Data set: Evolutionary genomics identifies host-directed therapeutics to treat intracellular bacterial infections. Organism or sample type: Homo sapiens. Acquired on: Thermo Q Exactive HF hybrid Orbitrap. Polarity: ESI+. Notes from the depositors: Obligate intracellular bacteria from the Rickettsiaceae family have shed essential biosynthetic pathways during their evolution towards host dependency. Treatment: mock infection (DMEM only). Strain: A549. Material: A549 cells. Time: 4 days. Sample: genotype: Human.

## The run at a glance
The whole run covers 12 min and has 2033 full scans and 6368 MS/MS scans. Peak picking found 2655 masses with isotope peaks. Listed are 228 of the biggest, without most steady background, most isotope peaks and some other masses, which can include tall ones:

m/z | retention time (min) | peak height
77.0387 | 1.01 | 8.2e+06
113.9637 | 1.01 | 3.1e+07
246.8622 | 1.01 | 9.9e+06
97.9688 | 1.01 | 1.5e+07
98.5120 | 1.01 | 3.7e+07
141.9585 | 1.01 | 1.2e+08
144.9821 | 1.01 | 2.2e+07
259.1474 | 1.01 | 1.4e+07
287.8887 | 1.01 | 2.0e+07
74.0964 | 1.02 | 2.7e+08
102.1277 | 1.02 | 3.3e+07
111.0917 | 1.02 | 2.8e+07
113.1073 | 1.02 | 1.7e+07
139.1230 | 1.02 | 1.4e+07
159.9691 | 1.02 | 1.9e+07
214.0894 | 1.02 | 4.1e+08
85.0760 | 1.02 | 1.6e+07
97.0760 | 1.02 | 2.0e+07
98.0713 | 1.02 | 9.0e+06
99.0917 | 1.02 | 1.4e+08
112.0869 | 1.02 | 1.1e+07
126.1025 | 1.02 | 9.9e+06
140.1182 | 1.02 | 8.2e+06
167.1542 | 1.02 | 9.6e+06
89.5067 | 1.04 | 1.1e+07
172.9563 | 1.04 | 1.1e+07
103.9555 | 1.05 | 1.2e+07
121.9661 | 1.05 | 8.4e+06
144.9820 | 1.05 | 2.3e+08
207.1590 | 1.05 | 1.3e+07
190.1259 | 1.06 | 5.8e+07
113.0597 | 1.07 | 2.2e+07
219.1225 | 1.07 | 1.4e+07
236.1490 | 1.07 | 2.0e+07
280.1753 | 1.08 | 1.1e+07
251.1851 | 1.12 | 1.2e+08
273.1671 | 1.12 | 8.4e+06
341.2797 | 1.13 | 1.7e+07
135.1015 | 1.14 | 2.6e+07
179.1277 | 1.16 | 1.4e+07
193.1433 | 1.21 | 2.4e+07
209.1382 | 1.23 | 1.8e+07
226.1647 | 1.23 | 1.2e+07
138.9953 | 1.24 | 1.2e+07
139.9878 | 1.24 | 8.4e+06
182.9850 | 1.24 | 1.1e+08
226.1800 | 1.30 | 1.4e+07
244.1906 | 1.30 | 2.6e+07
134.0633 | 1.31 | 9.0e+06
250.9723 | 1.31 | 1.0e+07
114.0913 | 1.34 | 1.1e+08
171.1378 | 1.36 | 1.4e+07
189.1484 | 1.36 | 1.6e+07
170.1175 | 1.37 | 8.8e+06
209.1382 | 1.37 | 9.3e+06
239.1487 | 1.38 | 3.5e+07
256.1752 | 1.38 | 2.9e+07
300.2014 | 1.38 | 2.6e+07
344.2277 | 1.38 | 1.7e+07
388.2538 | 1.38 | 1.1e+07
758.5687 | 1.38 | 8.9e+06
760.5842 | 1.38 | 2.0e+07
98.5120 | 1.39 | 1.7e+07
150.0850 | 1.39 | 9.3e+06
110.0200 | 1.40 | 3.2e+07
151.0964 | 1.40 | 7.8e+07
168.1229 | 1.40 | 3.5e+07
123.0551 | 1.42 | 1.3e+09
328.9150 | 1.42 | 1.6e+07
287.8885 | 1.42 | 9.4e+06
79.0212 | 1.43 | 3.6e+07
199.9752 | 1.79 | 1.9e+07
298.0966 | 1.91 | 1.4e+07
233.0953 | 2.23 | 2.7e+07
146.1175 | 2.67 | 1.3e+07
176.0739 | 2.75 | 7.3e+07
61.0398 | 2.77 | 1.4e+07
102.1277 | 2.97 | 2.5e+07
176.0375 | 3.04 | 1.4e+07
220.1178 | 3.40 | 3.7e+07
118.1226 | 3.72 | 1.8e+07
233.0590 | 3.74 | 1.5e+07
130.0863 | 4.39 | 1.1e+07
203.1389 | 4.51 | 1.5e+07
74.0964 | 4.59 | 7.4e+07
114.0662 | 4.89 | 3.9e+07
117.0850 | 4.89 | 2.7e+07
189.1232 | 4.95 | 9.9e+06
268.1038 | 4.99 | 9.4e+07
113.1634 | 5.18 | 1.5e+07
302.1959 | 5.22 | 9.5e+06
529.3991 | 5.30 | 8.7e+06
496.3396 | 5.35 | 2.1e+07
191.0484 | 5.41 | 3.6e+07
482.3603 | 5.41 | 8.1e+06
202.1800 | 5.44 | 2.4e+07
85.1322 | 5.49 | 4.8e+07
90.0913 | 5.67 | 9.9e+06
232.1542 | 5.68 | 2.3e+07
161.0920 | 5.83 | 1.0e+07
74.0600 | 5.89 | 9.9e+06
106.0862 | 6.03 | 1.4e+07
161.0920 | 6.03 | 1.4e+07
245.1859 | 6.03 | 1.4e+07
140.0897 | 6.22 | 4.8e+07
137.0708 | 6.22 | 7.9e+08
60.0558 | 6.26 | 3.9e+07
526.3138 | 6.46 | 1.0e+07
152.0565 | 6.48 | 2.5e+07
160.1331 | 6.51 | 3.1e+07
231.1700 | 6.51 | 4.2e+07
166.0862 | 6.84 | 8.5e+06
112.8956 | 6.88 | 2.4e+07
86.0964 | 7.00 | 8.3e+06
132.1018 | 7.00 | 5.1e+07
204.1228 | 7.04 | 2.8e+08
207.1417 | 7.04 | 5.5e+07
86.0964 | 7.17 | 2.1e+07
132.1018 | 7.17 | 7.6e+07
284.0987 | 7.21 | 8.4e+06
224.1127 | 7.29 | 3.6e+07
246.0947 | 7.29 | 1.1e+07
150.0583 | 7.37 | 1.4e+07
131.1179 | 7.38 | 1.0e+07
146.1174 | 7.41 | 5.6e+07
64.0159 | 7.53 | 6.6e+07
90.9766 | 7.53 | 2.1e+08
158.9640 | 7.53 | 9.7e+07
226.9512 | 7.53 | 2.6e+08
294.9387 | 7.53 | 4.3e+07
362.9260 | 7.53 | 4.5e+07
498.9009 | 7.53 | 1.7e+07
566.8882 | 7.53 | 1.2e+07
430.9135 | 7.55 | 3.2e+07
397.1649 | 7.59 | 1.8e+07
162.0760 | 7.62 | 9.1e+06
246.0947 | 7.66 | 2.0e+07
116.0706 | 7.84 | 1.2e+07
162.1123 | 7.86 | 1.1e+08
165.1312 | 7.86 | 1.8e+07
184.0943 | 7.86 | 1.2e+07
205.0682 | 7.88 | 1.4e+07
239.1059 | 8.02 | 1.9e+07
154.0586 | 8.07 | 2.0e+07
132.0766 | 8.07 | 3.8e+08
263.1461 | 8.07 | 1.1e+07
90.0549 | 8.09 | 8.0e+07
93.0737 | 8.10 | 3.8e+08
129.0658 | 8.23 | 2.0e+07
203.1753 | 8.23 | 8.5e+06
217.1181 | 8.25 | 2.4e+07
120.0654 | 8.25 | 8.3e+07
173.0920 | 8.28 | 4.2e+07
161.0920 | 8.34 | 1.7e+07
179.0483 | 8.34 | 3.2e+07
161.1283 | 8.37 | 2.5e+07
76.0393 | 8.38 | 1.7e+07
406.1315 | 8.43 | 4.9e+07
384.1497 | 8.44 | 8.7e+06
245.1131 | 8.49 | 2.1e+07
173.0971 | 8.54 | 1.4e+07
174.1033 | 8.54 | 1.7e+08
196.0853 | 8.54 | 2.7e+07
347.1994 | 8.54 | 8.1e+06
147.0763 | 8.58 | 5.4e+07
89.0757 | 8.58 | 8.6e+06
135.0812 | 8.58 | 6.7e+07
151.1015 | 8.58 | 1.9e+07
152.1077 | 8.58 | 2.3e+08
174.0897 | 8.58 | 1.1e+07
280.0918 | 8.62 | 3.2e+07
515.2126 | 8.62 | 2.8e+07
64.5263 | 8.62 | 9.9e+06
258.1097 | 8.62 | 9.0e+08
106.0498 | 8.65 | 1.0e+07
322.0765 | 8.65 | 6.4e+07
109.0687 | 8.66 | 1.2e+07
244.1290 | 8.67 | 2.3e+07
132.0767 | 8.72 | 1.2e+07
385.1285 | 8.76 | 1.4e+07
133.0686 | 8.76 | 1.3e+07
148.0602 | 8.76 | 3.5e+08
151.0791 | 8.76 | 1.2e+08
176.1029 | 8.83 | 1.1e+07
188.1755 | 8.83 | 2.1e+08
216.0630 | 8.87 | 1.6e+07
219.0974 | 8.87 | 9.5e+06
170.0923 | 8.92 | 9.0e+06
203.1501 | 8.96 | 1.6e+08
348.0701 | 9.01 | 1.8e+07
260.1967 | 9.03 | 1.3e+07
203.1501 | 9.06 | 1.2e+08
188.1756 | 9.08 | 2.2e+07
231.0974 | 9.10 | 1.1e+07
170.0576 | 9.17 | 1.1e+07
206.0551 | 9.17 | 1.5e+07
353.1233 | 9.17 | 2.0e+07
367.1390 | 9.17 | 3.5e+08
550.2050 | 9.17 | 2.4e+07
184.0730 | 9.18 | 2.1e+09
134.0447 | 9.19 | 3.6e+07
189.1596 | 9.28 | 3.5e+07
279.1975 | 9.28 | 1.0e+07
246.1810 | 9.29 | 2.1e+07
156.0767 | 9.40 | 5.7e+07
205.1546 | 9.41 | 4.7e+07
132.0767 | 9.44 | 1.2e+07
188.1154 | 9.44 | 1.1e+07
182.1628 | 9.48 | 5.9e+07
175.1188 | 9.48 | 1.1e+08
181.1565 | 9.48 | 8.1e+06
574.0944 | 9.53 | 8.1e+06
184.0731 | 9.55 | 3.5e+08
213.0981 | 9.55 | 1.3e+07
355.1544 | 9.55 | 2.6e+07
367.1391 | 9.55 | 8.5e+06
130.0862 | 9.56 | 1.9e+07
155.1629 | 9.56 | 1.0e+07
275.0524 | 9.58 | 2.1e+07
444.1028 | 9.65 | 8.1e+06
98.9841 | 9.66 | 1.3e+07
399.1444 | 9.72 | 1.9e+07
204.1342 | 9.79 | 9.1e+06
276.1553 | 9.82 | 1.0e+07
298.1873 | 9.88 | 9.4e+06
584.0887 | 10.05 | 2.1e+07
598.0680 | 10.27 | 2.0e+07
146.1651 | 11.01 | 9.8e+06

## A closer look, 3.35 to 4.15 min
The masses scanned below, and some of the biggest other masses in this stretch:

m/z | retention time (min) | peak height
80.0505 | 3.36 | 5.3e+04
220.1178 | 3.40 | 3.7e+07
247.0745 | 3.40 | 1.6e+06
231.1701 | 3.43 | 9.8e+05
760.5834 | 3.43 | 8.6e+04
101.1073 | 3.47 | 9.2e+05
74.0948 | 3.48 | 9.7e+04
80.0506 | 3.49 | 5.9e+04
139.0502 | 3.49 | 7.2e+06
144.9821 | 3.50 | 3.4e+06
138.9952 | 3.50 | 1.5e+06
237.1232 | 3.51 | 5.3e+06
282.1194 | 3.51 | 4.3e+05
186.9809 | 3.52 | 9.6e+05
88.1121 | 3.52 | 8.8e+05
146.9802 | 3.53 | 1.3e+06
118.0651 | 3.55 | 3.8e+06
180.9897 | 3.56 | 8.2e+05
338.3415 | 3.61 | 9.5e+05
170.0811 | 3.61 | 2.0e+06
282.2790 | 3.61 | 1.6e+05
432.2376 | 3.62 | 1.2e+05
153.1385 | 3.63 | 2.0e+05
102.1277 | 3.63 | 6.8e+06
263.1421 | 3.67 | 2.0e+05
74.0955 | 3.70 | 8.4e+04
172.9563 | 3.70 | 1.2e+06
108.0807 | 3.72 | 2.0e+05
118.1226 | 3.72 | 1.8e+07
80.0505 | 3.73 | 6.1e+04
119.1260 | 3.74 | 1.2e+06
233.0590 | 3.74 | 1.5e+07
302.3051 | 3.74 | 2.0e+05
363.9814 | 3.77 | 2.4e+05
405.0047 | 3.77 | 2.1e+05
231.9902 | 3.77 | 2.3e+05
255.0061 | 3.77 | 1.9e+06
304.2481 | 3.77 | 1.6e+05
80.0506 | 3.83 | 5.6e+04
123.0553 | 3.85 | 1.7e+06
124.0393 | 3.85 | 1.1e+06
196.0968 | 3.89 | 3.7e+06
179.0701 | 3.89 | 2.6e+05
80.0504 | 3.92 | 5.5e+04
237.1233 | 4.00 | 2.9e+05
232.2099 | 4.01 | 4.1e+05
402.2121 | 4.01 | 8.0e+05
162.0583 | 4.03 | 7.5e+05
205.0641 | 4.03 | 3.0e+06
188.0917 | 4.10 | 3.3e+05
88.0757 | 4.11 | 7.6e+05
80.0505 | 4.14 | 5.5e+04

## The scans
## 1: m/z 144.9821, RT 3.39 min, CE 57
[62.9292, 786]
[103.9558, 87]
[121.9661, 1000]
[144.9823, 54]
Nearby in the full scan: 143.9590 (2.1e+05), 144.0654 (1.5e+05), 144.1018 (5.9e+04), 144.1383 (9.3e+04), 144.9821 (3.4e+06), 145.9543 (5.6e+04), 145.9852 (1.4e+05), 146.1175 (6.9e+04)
Likely inorganic or metal-containing ion.

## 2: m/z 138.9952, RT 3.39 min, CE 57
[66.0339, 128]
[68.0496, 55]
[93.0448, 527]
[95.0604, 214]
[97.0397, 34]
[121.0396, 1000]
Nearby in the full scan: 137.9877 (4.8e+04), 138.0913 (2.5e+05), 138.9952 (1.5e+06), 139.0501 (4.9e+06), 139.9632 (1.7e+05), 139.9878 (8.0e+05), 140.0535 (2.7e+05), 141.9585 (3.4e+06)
Likely inorganic or metal-containing ion. A better scan would help confirm this. The spectrum may be mixed.

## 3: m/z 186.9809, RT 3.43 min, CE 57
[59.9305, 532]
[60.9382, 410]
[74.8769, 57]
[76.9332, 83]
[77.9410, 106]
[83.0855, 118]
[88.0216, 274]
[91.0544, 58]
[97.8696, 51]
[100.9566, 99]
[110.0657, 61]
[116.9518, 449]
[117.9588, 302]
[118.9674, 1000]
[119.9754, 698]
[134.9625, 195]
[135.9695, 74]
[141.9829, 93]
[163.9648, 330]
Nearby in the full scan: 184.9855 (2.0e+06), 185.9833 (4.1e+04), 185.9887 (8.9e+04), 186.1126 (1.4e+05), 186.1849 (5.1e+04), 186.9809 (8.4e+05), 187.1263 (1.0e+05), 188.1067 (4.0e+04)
Likely inorganic or metal-containing ion.

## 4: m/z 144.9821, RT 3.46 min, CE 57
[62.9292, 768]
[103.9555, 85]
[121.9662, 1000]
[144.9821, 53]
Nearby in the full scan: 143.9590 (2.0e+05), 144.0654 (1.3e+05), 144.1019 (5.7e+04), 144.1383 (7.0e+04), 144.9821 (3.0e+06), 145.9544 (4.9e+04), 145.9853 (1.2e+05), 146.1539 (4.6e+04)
Likely inorganic or metal-containing ion.

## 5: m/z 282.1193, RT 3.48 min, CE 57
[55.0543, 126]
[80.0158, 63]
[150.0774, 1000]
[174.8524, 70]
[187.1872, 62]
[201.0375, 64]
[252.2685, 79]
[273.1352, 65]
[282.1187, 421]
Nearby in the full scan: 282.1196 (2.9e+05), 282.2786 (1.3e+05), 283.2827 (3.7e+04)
Ion formula probably C11H16N5O4+.
Peaks:
55.0543 C4H7+
150.0774 C6H8N5+
282.1187 C11H16N5O4+ precursor

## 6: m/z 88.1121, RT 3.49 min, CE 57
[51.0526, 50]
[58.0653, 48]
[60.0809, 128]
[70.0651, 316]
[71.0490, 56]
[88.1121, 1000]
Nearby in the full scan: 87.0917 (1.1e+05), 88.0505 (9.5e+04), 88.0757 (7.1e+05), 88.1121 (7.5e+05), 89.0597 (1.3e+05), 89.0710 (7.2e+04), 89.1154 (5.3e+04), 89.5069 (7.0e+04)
Composition C5H14N+; not identified further. A better scan would help confirm this. The spectrum may be mixed.

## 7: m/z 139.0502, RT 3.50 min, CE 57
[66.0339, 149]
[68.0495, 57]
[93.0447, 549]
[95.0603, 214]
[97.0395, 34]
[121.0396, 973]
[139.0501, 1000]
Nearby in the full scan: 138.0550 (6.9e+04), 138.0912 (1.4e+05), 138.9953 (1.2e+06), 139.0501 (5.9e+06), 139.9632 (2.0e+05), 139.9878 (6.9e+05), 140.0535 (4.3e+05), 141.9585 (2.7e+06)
Putatively Urocanic acid (C6H6N2O2, [M+H]+): O=C(O)C=Cc1cnc[nH]1.
Peaks:
66.0339 C4H4N+ (loss of C2H3NO2)
68.0495 C4H6N+ (loss of C2HNO2)
93.0447 C5H5N2+ (loss of CH2O2)
95.0603 C5H7N2+ (loss of CO2)
97.0395 C4H5N2O+ (loss of C2H2O)
121.0396 C6H5N2O+ (loss of H2O)
139.0501 C6H7N2O2+ precursor

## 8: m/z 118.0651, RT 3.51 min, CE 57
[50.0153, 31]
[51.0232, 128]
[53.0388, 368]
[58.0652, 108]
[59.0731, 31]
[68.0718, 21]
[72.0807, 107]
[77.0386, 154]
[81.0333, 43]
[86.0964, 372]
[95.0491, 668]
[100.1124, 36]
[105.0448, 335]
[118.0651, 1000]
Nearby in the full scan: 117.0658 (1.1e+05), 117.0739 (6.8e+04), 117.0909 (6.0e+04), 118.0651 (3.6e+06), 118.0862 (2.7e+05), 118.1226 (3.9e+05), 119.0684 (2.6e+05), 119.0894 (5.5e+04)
Composition C8H8N+; not identified further.

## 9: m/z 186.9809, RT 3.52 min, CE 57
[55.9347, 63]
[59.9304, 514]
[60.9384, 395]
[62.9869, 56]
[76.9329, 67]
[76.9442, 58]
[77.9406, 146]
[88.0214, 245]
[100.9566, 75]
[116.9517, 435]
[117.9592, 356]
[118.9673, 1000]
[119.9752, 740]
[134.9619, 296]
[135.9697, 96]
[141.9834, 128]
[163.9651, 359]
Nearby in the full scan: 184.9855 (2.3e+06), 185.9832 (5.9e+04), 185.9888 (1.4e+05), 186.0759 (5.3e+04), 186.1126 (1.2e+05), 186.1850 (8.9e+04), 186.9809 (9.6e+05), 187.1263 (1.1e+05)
Likely inorganic or metal-containing ion.

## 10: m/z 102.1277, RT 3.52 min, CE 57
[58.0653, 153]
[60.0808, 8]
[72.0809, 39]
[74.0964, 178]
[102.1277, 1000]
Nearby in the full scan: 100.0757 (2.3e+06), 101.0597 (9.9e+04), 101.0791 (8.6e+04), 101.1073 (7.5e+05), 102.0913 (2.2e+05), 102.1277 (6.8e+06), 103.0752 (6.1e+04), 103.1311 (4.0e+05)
Likely Triethylamine, CCN(CC)CC (C6H15N, [M+H]+).
Ranked candidates for C6H15N [M+H]+:
Triethylamine, CCN(CC)CC: 0.77
none of these: 0.23
Peaks:
58.0653 C3H8N+ (loss of C3H8)
60.0808 C3H10N+ (loss of C3H6)
72.0809 C4H10N+ (loss of C2H6)
74.0964 C4H12N+ (loss of C2H4)
102.1277 C6H16N+ precursor

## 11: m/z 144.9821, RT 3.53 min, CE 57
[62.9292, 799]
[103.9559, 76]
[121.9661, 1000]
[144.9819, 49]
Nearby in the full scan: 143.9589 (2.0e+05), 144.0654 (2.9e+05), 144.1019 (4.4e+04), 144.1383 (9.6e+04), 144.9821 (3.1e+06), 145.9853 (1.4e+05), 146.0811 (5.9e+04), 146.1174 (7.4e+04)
Likely inorganic or metal-containing ion.

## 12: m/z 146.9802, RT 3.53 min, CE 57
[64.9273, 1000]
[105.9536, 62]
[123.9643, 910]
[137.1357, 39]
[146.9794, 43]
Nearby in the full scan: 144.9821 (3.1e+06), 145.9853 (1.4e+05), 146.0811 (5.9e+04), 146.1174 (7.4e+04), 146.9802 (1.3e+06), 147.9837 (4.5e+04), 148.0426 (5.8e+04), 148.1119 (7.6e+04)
Likely inorganic or metal-containing ion.

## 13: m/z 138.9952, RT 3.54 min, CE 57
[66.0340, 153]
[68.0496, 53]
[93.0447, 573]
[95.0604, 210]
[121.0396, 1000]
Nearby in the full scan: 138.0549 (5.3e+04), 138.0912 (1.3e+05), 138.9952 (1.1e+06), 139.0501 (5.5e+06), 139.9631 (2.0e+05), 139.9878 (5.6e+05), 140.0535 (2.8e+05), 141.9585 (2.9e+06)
No formula scored well. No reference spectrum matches. The spectrum may be mixed.

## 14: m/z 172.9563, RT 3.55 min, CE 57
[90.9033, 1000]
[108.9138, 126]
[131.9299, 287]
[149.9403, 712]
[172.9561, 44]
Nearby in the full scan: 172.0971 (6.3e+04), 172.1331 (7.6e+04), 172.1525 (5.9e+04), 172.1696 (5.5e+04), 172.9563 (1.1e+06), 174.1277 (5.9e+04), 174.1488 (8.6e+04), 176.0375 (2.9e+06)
Likely inorganic or metal-containing ion.

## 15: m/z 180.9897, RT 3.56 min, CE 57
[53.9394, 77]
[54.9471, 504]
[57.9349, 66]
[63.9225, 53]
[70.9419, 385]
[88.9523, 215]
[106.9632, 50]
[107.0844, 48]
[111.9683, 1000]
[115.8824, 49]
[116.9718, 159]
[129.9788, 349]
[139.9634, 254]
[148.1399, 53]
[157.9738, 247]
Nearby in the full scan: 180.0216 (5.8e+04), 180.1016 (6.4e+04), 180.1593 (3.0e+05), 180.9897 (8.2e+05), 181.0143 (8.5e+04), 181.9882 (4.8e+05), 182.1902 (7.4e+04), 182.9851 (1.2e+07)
Likely inorganic or metal-containing ion.

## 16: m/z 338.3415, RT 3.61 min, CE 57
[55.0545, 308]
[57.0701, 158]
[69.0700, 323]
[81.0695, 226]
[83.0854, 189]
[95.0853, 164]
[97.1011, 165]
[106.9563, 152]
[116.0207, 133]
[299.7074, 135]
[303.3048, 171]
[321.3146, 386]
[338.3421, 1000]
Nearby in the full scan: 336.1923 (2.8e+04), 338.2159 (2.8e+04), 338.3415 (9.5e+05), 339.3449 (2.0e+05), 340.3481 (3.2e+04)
Composition C22H44NO+; not identified further.
Peaks:
55.0545 C4H7+
57.0701 C4H9+
69.0700 C5H9+
81.0695 C6H9+
83.0854 C6H11+
95.0853 C7H11+
97.1011 C7H13+
303.3048 C22H39+ (loss of H2O + NH3)
321.3146 C22H41O+ (loss of NH3)
338.3421 C22H44NO+ precursor

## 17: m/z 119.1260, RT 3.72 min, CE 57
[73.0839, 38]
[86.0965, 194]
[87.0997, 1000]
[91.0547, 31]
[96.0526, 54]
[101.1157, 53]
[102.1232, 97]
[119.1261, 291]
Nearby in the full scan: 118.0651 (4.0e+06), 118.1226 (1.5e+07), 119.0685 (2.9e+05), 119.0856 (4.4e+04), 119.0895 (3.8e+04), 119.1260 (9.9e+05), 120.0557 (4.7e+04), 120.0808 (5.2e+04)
Composition C6H16NO+; not identified further. What was isolated is the M+1 isotope of that ion.

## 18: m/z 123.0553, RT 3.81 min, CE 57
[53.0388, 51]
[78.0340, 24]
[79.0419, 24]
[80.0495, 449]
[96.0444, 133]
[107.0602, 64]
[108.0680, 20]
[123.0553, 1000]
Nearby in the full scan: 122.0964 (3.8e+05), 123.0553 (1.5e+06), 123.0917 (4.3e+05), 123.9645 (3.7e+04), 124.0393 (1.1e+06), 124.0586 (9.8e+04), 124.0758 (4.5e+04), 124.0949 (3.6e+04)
Neutral formula C6H6N2O ([M+H]+); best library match Nicotinamide, SMILES NC(=O)c1cccnc1.
Peaks:
53.0388 C4H5+ (loss of C2H2N2O)
78.0340 C5H4N+ (loss of CH3NO)
80.0495 C5H6N+ (loss of HNCO)
96.0444 C5H6NO+ (loss of HCN)
123.0553 C6H7N2O+ precursor

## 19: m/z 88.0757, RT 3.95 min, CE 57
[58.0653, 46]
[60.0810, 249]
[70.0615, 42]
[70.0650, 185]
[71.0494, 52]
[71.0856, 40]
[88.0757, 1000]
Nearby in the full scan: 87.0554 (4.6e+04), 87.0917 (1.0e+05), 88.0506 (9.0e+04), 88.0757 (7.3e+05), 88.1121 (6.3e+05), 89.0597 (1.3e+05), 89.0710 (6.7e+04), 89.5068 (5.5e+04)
Ion C4H10NO+, likely [M+H]+ of C4H9NO; structure open.
Ranked candidates for C4H9NO [M+H]+:
Morpholine, C1COCCN1: 0.24
1-(oxiran-2-yl)ethanamine, CC(N)C1CO1: 0.09
3-aminobut-2-en-1-ol, CC(N)=CCO: 0.08
none of these: 0.59
Peaks:
58.0653 C3H8N+ (loss of CH2O)
60.0810 C3H10N+ (loss of CO)
70.0650 C4H8N+ (loss of H2O)
71.0494 C4H7O+ (loss of NH3)
88.0757 C4H10NO+ precursor

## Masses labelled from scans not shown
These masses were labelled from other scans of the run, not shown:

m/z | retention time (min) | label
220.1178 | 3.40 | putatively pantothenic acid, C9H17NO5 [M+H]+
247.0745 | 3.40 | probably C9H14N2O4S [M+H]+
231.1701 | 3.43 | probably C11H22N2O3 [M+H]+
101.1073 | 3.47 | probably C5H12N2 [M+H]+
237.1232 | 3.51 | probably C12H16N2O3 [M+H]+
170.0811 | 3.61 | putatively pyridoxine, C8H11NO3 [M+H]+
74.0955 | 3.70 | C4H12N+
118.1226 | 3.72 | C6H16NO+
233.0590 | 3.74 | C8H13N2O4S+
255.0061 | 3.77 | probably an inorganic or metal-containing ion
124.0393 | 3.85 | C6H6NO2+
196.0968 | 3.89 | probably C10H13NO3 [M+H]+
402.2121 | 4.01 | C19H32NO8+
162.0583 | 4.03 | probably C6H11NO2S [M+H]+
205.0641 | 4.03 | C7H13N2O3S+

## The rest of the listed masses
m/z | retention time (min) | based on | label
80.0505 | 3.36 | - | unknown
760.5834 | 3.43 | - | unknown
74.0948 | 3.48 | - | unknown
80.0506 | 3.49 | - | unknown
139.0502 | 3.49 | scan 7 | putatively Urocanic acid, C6H6N2O2 [M+H]+
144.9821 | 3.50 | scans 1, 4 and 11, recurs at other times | probably an inorganic or metal-containing ion (perhaps background, or a peak's tail)
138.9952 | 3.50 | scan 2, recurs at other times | probably an inorganic or metal-containing ion (perhaps background, or a peak's tail)
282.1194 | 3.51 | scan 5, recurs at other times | tentatively C11H16N5O4+ (perhaps background, or a peak's tail)
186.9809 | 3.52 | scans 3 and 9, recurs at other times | probably an inorganic or metal-containing ion (perhaps background, or a peak's tail)
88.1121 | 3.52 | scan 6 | probably C5H14N+ (the spectrum may be mixed)
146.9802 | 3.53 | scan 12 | probably an inorganic or metal-containing ion
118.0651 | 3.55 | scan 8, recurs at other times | probably C8H8N+ (perhaps background, or a peak's tail)
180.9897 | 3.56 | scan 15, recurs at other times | probably an inorganic or metal-containing ion (perhaps background, or a peak's tail)
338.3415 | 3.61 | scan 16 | C22H44NO+
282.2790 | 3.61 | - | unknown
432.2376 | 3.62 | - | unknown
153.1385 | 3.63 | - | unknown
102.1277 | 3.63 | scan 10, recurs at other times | likely Triethylamine, C6H15N [M+H]+, usually a lab contaminant (perhaps background, or a peak's tail)
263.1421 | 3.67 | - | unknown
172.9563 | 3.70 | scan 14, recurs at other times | probably an inorganic or metal-containing ion (perhaps background, or a peak's tail)
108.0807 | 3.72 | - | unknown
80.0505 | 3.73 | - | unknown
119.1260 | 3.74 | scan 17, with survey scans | probably an isotope peak of 118.1226
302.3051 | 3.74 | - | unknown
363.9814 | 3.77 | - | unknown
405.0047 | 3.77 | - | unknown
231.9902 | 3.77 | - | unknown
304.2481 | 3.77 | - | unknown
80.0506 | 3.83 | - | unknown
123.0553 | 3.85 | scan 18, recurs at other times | putatively Nicotinamide, C6H6N2O [M+H]+ (perhaps background, or a peak's tail)
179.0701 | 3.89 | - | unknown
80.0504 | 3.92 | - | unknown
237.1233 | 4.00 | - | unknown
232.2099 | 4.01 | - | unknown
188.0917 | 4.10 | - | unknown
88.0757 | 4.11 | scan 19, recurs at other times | probably C4H9NO [M+H]+ (perhaps background, or a peak's tail)
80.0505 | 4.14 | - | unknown